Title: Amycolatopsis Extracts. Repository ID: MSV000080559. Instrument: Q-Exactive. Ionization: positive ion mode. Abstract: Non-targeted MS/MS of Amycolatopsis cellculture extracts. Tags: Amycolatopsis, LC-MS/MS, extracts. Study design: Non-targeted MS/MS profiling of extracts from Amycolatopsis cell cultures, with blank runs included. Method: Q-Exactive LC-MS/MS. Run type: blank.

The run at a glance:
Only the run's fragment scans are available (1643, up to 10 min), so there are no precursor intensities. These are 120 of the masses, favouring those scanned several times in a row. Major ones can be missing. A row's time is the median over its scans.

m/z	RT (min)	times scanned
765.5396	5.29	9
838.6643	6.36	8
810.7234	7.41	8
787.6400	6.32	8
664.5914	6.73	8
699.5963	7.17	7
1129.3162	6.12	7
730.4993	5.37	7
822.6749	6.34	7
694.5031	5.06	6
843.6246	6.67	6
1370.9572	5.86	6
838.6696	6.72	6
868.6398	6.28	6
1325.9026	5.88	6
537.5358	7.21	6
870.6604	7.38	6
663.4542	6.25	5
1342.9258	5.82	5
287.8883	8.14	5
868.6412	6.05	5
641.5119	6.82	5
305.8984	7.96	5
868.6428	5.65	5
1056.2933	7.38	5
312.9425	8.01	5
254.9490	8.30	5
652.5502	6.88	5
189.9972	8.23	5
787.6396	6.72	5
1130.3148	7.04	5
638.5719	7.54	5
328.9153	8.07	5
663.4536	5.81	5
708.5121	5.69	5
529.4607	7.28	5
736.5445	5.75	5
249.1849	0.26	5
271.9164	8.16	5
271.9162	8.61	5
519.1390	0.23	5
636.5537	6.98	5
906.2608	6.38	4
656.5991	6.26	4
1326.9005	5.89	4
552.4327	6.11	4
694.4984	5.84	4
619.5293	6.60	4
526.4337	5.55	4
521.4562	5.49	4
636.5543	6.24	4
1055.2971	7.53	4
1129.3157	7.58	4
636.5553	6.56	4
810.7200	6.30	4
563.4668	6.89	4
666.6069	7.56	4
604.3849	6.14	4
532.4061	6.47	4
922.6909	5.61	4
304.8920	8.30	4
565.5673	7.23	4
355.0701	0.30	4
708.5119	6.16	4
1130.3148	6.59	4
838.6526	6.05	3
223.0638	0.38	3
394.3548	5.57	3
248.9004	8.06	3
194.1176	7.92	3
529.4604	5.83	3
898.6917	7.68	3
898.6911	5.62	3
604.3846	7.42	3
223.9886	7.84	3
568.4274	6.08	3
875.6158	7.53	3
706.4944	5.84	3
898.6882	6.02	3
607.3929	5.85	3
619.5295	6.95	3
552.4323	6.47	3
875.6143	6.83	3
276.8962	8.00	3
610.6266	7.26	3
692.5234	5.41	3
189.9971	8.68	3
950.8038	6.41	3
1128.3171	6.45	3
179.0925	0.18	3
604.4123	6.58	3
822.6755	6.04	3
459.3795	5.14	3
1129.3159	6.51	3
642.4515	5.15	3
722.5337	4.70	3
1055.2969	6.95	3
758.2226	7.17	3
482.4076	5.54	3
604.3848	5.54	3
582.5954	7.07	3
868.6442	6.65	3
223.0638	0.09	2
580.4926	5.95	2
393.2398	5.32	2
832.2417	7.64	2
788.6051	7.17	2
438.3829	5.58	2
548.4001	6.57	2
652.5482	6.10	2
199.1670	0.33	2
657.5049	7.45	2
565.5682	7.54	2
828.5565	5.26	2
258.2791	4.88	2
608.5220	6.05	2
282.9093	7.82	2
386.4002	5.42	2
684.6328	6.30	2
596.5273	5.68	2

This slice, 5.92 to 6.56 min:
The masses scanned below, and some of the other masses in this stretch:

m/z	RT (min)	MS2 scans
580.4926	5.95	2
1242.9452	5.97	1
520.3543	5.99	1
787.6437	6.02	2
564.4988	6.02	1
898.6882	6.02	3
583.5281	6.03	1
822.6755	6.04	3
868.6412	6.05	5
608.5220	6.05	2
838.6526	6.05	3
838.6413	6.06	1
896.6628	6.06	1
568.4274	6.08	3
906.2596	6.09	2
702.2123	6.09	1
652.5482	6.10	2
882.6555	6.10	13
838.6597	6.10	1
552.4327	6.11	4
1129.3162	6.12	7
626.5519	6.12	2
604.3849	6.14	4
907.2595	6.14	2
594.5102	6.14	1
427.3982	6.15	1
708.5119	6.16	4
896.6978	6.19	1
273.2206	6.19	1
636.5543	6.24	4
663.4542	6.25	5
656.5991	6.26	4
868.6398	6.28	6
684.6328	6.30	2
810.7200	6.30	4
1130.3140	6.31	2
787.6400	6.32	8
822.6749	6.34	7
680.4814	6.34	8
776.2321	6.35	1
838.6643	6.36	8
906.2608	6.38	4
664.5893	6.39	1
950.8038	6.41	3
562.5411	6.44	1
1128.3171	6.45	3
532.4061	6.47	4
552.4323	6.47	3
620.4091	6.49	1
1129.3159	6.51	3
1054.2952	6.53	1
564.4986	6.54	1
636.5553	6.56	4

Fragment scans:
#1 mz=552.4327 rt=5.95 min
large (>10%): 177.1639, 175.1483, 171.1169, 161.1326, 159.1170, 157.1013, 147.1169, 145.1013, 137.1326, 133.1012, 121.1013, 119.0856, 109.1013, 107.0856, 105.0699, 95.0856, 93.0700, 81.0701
Fragments with one fitting formula: 159.1170 C12H15+, 157.1013 C12H13+, 145.1013 C11H13+, 137.1326 C10H17+, 121.1013 C9H13+, 119.0856 C9H11+, 109.1013 C8H13+, 107.0856 C8H11+, 105.0699 C8H9+, 95.0856 C7H11+, 93.0700 C7H9+, 81.0701 C6H9+.

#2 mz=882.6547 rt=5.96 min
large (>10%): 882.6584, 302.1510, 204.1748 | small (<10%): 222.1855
Tentative composition C44H93NNaO14+. Another ion of the same compound would help confirm this. Estimated probability 0.67.
Peak formulas, by exact mass: 882.6584 = C44H93NNaO14+ (precursor); 222.1855 = C14H24NO+; 204.1748 = C14H22N+

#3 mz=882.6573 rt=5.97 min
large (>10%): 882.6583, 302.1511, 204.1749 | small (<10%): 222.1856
Tentative composition C44H93NNaO14+. Another ion of the same compound would help confirm this. Estimated probability 0.60.
Peak formulas, by exact mass: 882.6583 = C44H93NNaO14+ (precursor); 222.1856 = C14H24NO+; 204.1749 = C14H22N+

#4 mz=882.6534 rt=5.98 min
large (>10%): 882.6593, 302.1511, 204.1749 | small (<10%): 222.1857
Tentative composition C44H93NNaO14+. Another ion of the same compound would help confirm this. Estimated probability 0.72.
Peak formulas, by exact mass: 882.6593 = C44H93NNaO14+ (precursor); 222.1857 = C14H24NO+; 204.1749 = C14H22N+

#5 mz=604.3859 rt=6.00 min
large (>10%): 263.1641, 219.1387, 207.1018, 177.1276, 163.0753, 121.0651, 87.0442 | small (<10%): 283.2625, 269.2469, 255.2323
[M+NH4]+ of C34H50O8, probably Cc1cc(CCC(=O)OCCOCCOCCOC(=O)CCc2cc(C)c(O)c(C(C)(C)C)c2)cc(C(C)(C)C)c1O. Estimated probability 0.84.
Ranked candidates for C34H50O8 [M+NH4]+: Cc1cc(CCC(=O)OCCOCCOCCOC(=O)CCc2cc(C)c(O)c(C(C)(C)C)c2)cc(C(C)(C)C)c1O 0.84; other 0.16
Peak formulas, by exact mass: 283.2625 = C18H35O2+; 269.2469 = C17H33O2+; 263.1641 = C16H23O3+ (*CCOC(=O)CCc1cc(C)c(O)c(C(C)(C)C)c1); 255.2323 = C16H31O2+; 219.1387 = C14H19O2+ (*C(=O)CCc1cc(C)c(O)c(C(C)(C)C)c1); 207.1018 = C12H15O3+; 177.1276 = C12H17O+ (*Cc1cc(C)c(O)c(C(C)(C)C)c1); 163.0753 = C10H11O2+; 121.0651 = C8H9O+; 87.0442 = C4H7O2+

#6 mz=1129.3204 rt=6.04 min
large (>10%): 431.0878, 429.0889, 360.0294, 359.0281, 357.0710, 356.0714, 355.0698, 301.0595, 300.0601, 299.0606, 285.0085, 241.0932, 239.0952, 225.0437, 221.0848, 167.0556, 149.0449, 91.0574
Likely siloxane background ion. Estimated probability 0.95.

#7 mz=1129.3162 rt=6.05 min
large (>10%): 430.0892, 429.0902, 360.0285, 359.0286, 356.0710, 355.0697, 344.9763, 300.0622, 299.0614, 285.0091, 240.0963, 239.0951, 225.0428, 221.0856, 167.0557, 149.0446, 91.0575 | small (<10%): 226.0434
Likely siloxane background ion. Estimated probability 0.95.

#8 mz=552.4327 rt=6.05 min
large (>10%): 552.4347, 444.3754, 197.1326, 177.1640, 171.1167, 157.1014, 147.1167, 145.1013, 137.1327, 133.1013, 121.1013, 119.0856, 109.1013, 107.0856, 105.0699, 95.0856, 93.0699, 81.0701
Fragments with one fitting formula: 157.1014 C12H13+, 145.1013 C11H13+, 137.1327 C10H17+, 133.1013 C10H13+, 121.1013 C9H13+, 119.0856 C9H11+, 109.1013 C8H13+, 107.0856 C8H11+, 105.0699 C8H9+, 95.0856 C7H11+, 81.0701 C6H9+.

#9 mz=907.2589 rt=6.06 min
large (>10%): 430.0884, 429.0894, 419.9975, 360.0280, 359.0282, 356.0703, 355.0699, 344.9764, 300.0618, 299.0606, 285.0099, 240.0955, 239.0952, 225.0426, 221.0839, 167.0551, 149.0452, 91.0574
Likely siloxane background ion. Estimated probability 0.95.

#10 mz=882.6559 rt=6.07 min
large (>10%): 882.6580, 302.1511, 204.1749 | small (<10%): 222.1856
Tentative composition C44H93NNaO14+. Another ion of the same compound would help confirm this. Estimated probability 0.75.
Peak formulas, by exact mass: 882.6580 = C44H93NNaO14+ (precursor); 222.1856 = C14H24NO+; 204.1749 = C14H22N+

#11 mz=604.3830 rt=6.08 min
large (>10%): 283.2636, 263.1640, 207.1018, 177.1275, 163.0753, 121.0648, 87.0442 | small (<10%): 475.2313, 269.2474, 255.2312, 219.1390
[M+NH4]+ of C34H50O8, probably Cc1cc(CCC(=O)OCCOCCOCCOC(=O)CCc2cc(C)c(O)c(C(C)(C)C)c2)cc(C(C)(C)C)c1O. Estimated probability 0.84. Likely class: Benzene and substituted derivatives.
Ranked candidates for C34H50O8 [M+NH4]+: Cc1cc(CCC(=O)OCCOCCOCCOC(=O)CCc2cc(C)c(O)c(C(C)(C)C)c2)cc(C(C)(C)C)c1O 0.84; other 0.16
Peak formulas, by exact mass: 475.2313 = C26H35O8+ (C8H19N lost); 283.2636 = C18H35O2+; 269.2474 = C17H33O2+; 263.1640 = C16H23O3+ (*CCOC(=O)CCc1cc(C)c(O)c(C(C)(C)C)c1); 255.2312 = C16H31O2+; 219.1390 = C14H19O2+ (*C(=O)CCc1cc(C)c(O)c(C(C)(C)C)c1); 207.1018 = C12H15O3+; 177.1275 = C12H17O+ (*Cc1cc(C)c(O)c(C(C)(C)C)c1); 163.0753 = C10H11O2+; 121.0648 = C8H9O+; 87.0442 = C4H7O2+

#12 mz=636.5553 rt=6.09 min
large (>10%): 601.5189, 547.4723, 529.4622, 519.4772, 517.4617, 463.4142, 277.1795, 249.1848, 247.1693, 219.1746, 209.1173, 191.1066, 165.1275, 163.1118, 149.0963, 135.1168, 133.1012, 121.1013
Likely formula C39H70O5 ([M+NH4]+, ion C39H74NO5+). A better scan would help confirm this. Estimated probability 0.75.
Peak formulas, by exact mass: 601.5189 = C39H69O4+ (H2O + NH3 lost); 547.4723 = C35H63O4+ (C4H11NO lost); 519.4772 = C34H63O3+ (C5H11NO2 lost); 517.4617 = C34H61O3+ (C5H13NO2 lost); 463.4142 = C30H55O3+ (C9H19NO2 lost); 277.1795 = C17H25O3+; 249.1848 = C16H25O2+; 247.1693 = C16H23O2+; 219.1746 = C15H23O+; 209.1173 = C12H17O3+; 191.1066 = C12H15O2+; 165.1275 = C11H17O+; 163.1118 = C11H15O+; 149.0963 = C10H13O+; 135.1168 = C10H15+; 133.1012 = C10H13+; 121.1013 = C9H13+

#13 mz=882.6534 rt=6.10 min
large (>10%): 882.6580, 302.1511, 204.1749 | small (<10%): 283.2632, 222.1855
Tentative composition C44H93NNaO14+. Another ion of the same compound would help confirm this. Estimated probability 0.84.
Peak formulas, by exact mass: 882.6580 = C44H93NNaO14+ (precursor); 283.2632 = C18H35O2+; 222.1855 = C14H24NO+; 204.1749 = C14H22N+

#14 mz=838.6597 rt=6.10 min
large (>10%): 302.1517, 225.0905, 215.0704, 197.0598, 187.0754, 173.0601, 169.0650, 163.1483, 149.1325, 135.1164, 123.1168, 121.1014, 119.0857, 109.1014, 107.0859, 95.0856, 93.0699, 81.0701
Fragments with one fitting formula: 163.1483 C12H19+, 121.1014 C9H13+, 119.0857 C9H11+, 109.1014 C8H13+, 107.0859 C8H11+, 95.0856 C7H11+, 93.0699 C7H9+, 81.0701 C6H9+.

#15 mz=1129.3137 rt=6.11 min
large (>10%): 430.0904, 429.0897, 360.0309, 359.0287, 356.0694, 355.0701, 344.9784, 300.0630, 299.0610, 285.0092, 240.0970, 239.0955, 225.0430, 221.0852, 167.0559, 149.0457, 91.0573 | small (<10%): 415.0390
Likely siloxane background ion. Estimated probability 0.95.

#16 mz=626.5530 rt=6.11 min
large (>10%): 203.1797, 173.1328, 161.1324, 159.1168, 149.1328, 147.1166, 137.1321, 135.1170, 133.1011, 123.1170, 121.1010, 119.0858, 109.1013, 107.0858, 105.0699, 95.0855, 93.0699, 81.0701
Tentative composition C41H72NO3+. Estimated probability 0.69.
Peak formulas, by exact mass: 203.1797 = C15H23+; 173.1328 = C13H17+; 161.1324 = C12H17+; 159.1168 = C12H15+; 149.1328 = C11H17+; 147.1166 = C11H15+; 137.1321 = C10H17+; 135.1170 = C10H15+; 133.1011 = C10H13+; 123.1170 = C9H15+; 121.1010 = C9H13+; 119.0858 = C9H11+; 109.1013 = C8H13+; 107.0858 = C8H11+; 105.0699 = C8H9+; 95.0855 = C7H11+; 93.0699 = C7H9+; 81.0701 = C6H9+

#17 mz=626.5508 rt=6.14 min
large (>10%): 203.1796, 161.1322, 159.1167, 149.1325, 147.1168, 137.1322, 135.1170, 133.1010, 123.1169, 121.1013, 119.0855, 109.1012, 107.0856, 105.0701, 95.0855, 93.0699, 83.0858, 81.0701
Tentative composition C41H72NO3+. Estimated probability 0.69.
Peak formulas, by exact mass: 203.1796 = C15H23+; 161.1322 = C12H17+; 159.1167 = C12H15+; 149.1325 = C11H17+; 147.1168 = C11H15+; 137.1322 = C10H17+; 135.1170 = C10H15+; 133.1010 = C10H13+; 123.1169 = C9H15+; 121.1013 = C9H13+; 119.0855 = C9H11+; 109.1012 = C8H13+; 107.0856 = C8H11+; 105.0701 = C8H9+; 95.0855 = C7H11+; 93.0699 = C7H9+; 83.0858 = C6H11+; 81.0701 = C6H9+

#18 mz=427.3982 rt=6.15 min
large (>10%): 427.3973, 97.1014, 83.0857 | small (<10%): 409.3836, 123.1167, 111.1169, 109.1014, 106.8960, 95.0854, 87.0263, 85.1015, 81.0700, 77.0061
Tentative composition C27H55OS+. Estimated probability 0.55.
Peak formulas, by exact mass: 427.3973 = C27H55OS+ (precursor); 409.3836 = C27H53S+ (H2O lost); 123.1167 = C9H15+; 111.1169 = C8H15+; 109.1014 = C8H13+; 97.1014 = C7H13+; 95.0854 = C7H11+; 87.0263 = C4H7S+; 85.1015 = C6H13+; 83.0857 = C6H11+; 81.0700 = C6H9+; 77.0061 = C2H5OS+

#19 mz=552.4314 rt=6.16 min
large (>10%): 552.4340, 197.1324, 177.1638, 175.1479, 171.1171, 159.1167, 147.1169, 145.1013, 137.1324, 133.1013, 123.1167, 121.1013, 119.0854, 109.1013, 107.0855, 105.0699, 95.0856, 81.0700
Ranked ion formulas (unconfirmed): C32H58NO6+ 0.09. Fragments with one fitting formula: 145.1013 C11H13+, 133.1013 C10H13+, 121.1013 C9H13+, 109.1013 C8H13+, 105.0699 C8H9+, 95.0856 C7H11+, 81.0700 C6H9+.

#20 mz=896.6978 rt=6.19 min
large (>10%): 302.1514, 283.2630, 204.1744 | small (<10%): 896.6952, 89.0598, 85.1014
Fragments with one fitting formula: 89.0598 C4H9O2+, 85.1014 C6H13+.

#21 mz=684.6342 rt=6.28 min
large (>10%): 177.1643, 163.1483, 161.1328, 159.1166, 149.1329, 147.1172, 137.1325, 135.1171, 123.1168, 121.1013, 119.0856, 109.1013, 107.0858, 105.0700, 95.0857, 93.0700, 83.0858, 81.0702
Ranked ion formulas (unconfirmed): C45H82NO3+ 0.20. Fragments with one fitting formula: 163.1483 C12H19+, 161.1328 C12H17+, 149.1329 C11H17+, 147.1172 C11H15+, 135.1171 C10H15+, 121.1013 C9H13+, 119.0856 C9H11+, 109.1013 C8H13+, 107.0858 C8H11+, 105.0700 C8H9+, 95.0857 C7H11+, 93.0700 C7H9+, 83.0858 C6H11+, 81.0702 C6H9+.

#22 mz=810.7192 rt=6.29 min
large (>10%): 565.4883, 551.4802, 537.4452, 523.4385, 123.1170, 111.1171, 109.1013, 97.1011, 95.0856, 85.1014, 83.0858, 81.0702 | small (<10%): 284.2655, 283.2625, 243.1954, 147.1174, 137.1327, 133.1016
Fragments with one fitting formula: 147.1174 C11H15+, 137.1327 C10H17+, 133.1016 C10H13+, 123.1170 C9H15+, 111.1171 C8H15+, 109.1013 C8H13+, 97.1011 C7H13+, 95.0856 C7H11+, 85.1014 C6H13+, 83.0858 C6H11+, 81.0702 C6H9+.

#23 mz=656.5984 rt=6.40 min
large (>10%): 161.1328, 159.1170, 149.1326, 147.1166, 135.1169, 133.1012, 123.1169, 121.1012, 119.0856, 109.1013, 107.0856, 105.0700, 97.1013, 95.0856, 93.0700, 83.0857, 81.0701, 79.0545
Likely formula C43H74O3 ([M+NH4]+, ion C43H78NO3+). Estimated probability 0.81.
Peak formulas, by exact mass: 161.1328 = C12H17+; 159.1170 = C12H15+; 149.1326 = C11H17+; 147.1166 = C11H15+; 135.1169 = C10H15+; 133.1012 = C10H13+; 123.1169 = C9H15+; 121.1012 = C9H13+; 119.0856 = C9H11+; 109.1013 = C8H13+; 107.0856 = C8H11+; 105.0700 = C8H9+; 97.1013 = C7H13+; 95.0856 = C7H11+; 93.0700 = C7H9+; 83.0857 = C6H11+; 81.0701 = C6H9+; 79.0545 = C6H7+

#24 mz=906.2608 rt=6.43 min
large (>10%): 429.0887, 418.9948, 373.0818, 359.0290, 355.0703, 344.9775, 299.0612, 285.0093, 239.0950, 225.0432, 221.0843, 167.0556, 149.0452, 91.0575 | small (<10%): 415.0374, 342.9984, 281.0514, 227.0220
Likely siloxane background ion. Estimated probability 0.95.

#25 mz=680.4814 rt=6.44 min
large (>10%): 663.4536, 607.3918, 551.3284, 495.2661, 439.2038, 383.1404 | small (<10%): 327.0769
[M+NH4]+ of C42H63O4P, probably Tris(2,4-di-tert-butylphenyl)phosphate, CC(C)(C)c1ccc(OP(=O)(Oc2ccc(C(C)(C)C)cc2C(C)(C)C)Oc2ccc(C(C)(C)C)cc2C(C)(C)C)c(C(C)(C)C)c1. Estimated probability 0.84. Likely class: Organic phosphoric acids and derivatives.
Ranked candidates for C42H63O4P [M+NH4]+: Tris(2,4-di-tert-butylphenyl)phosphate, CC(C)(C)c1ccc(OP(=O)(Oc2ccc(C(C)(C)C)cc2C(C)(C)C)Oc2ccc(C(C)(C)C)cc2C(C)(C)C)c(C(C)(C)C)c1 0.84; other 0.16
Peak formulas, by exact mass: 663.4536 = C42H64O4P+ (NH3 lost); 607.3918 = C38H56O4P+ (C4H11N lost); 551.3284 = C34H48O4P+ (C8H19N lost); 495.2661 = C30H40O4P+ (C12H27N lost); 439.2038 = C26H32O4P+; 383.1404 = C22H24O4P+; 327.0769 = C18H16O4P+

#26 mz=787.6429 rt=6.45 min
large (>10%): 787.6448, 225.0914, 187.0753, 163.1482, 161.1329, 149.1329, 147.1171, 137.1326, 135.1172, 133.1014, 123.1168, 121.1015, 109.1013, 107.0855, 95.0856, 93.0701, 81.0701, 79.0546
Tentative composition C56H83O2+. Estimated probability 0.82. Likely class: Prenol lipids.
Peak formulas, by exact mass: 787.6448 = C56H83O2+ (precursor); 225.0914 = C15H13O2+; 187.0753 = C12H11O2+; 163.1482 = C12H19+; 161.1329 = C12H17+; 149.1329 = C11H17+; 147.1171 = C11H15+; 137.1326 = C10H17+; 135.1172 = C10H15+; 133.1014 = C10H13+; 123.1168 = C9H15+; 121.1015 = C9H13+; 109.1013 = C8H13+; 107.0855 = C8H11+; 95.0856 = C7H11+; 93.0701 = C7H9+; 81.0701 = C6H9+; 79.0546 = C6H7+

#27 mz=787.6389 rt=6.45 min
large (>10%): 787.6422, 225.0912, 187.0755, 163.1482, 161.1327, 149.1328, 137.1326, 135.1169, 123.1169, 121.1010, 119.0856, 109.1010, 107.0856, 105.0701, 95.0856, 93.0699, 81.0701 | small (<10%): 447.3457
Likely formula C56H82O2 ([M+H]+, ion C56H83O2+). Estimated probability 0.82. Likely class: Prenol lipids.
Ranked candidates for C56H82O2 [M+H]+: beta-dihydromenaquinone-9, CC(C)=CCCC(C)=CCCC(C)=CCCC(C)=CCCC(C)=CCCC(C)=CCCC(C)=CCCC(C)CCCC(C)=CCC1=C(C)C(=O)c2ccccc2C1=O 0.16; other 0.84
Peak formulas, by exact mass: 787.6422 = C56H83O2+ (precursor); 225.0912 = C15H13O2+; 187.0755 = C12H11O2+; 163.1482 = C12H19+; 161.1327 = C12H17+; 149.1328 = C11H17+; 137.1326 = C10H17+; 135.1169 = C10H15+; 123.1169 = C9H15+; 121.1010 = C9H13+; 119.0856 = C9H11+; 109.1010 = C8H13+; 107.0856 = C8H11+; 105.0701 = C8H9+; 95.0856 = C7H11+; 93.0699 = C7H9+; 81.0701 = C6H9+

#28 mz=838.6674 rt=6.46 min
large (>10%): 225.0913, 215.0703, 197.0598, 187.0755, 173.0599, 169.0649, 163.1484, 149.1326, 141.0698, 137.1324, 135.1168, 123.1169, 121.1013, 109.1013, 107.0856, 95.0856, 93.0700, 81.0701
Fragments with one fitting formula: 163.1484 C12H19+, 149.1326 C11H17+, 123.1169 C9H15+, 121.1013 C9H13+, 109.1013 C8H13+, 107.0856 C8H11+, 95.0856 C7H11+, 93.0700 C7H9+, 81.0701 C6H9+.

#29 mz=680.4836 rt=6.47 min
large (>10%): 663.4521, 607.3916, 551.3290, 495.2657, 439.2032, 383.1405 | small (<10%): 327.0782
[M+NH4]+ of C42H63O4P, probably Tris(2,4-di-tert-butylphenyl)phosphate, CC(C)(C)c1ccc(OP(=O)(Oc2ccc(C(C)(C)C)cc2C(C)(C)C)Oc2ccc(C(C)(C)C)cc2C(C)(C)C)c(C(C)(C)C)c1. Estimated probability 0.84.
Ranked candidates for C42H63O4P [M+NH4]+: Tris(2,4-di-tert-butylphenyl)phosphate, CC(C)(C)c1ccc(OP(=O)(Oc2ccc(C(C)(C)C)cc2C(C)(C)C)Oc2ccc(C(C)(C)C)cc2C(C)(C)C)c(C(C)(C)C)c1 0.84; other 0.16
Peak formulas, by exact mass: 663.4521 = C42H64O4P+ (NH3 lost); 607.3916 = C38H56O4P+ (C4H11N lost); 551.3290 = C34H48O4P+ (C8H19N lost); 495.2657 = C30H40O4P+ (C12H27N lost); 439.2032 = C26H32O4P+; 383.1405 = C22H24O4P+

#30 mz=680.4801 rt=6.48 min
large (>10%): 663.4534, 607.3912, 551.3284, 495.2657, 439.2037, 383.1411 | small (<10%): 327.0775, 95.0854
[M+NH4]+ of C42H63O4P, probably Tris(2,4-di-tert-butylphenyl)phosphate, CC(C)(C)c1ccc(OP(=O)(Oc2ccc(C(C)(C)C)cc2C(C)(C)C)Oc2ccc(C(C)(C)C)cc2C(C)(C)C)c(C(C)(C)C)c1. Estimated probability 0.84.
Ranked candidates for C42H63O4P [M+NH4]+: Tris(2,4-di-tert-butylphenyl)phosphate, CC(C)(C)c1ccc(OP(=O)(Oc2ccc(C(C)(C)C)cc2C(C)(C)C)Oc2ccc(C(C)(C)C)cc2C(C)(C)C)c(C(C)(C)C)c1 0.84; other 0.16
Peak formulas, by exact mass: 663.4534 = C42H64O4P+ (NH3 lost); 607.3912 = C38H56O4P+ (C4H11N lost); 551.3284 = C34H48O4P+ (C8H19N lost); 495.2657 = C30H40O4P+ (C12H27N lost); 439.2037 = C26H32O4P+; 383.1411 = C22H24O4P+; 327.0775 = C18H16O4P+; 95.0854 = C7H11+

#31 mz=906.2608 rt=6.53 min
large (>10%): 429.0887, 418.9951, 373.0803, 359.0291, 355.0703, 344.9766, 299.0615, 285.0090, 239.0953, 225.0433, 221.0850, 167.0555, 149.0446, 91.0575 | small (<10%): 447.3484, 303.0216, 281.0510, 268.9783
Likely siloxane background ion. Estimated probability 0.95.

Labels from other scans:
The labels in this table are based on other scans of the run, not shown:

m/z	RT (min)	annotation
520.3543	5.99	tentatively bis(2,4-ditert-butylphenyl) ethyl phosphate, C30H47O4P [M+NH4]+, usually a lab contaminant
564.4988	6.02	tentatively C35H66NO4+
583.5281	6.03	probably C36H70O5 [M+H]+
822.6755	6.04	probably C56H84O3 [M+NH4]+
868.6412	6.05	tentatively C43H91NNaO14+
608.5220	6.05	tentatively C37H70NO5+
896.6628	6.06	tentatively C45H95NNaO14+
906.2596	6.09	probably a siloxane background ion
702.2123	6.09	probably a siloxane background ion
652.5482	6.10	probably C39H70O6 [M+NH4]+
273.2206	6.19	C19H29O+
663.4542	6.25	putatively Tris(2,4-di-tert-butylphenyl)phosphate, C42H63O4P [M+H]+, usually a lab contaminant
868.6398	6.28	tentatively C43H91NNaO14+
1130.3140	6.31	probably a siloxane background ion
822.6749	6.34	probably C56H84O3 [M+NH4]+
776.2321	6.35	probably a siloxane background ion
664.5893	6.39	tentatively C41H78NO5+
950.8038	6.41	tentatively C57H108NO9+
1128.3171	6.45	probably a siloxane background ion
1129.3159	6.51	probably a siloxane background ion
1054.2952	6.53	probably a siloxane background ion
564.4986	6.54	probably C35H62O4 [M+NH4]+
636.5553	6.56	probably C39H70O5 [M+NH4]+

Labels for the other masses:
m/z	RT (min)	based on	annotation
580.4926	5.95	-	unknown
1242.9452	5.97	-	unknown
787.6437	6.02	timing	probably [M+H-H2O]+ of the molecule that gives 822.6755 (C56H84O3)
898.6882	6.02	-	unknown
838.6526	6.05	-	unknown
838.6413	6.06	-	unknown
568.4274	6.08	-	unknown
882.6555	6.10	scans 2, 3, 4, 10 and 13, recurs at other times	tentatively C44H93NNaO14+ (perhaps background, or a peak's tail)
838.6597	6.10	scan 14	unknown
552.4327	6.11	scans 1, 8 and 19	unknown
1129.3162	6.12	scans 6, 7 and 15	probably a siloxane background ion
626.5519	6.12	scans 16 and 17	tentatively C41H72NO3+
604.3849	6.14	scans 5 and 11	likely Cc1cc(CCC(=O)OCCOCCOCCOC(=O)CCc2cc(C)c(O)c(C(C)(C)C)c2)cc(C(C)(C)C)c1O, C34H50O8 [M+NH4]+, usually a lab contaminant
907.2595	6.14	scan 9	probably a siloxane background ion
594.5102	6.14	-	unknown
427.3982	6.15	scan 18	tentatively C27H55OS+
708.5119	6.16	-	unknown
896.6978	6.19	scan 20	unknown
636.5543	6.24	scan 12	probably C39H70O5 [M+NH4]+
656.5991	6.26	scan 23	probably C43H74O3 [M+NH4]+
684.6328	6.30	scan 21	unknown
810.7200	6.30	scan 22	unknown
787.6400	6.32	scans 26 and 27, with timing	probably [M+H-H2O]+ of the molecule that gives 822.6749 (C56H84O3)
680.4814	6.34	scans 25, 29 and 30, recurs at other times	likely Tris(2,4-di-tert-butylphenyl)phosphate, C42H63O4P [M+NH4]+, usually a lab contaminant (perhaps background, or a peak's tail)
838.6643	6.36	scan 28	unknown
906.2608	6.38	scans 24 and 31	probably a siloxane background ion
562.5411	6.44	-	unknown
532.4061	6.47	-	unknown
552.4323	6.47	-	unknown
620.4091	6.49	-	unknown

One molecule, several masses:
- At 6.04 min, 2 masses probably come from one molecule, C56H84O3: 822.6755 [M+NH4]+ and 787.6437 [M+H-H2O]+.
- At 6.34 min, 2 masses probably come from one molecule, C56H84O3: 822.6749 [M+NH4]+ and 787.6400 [M+H-H2O]+.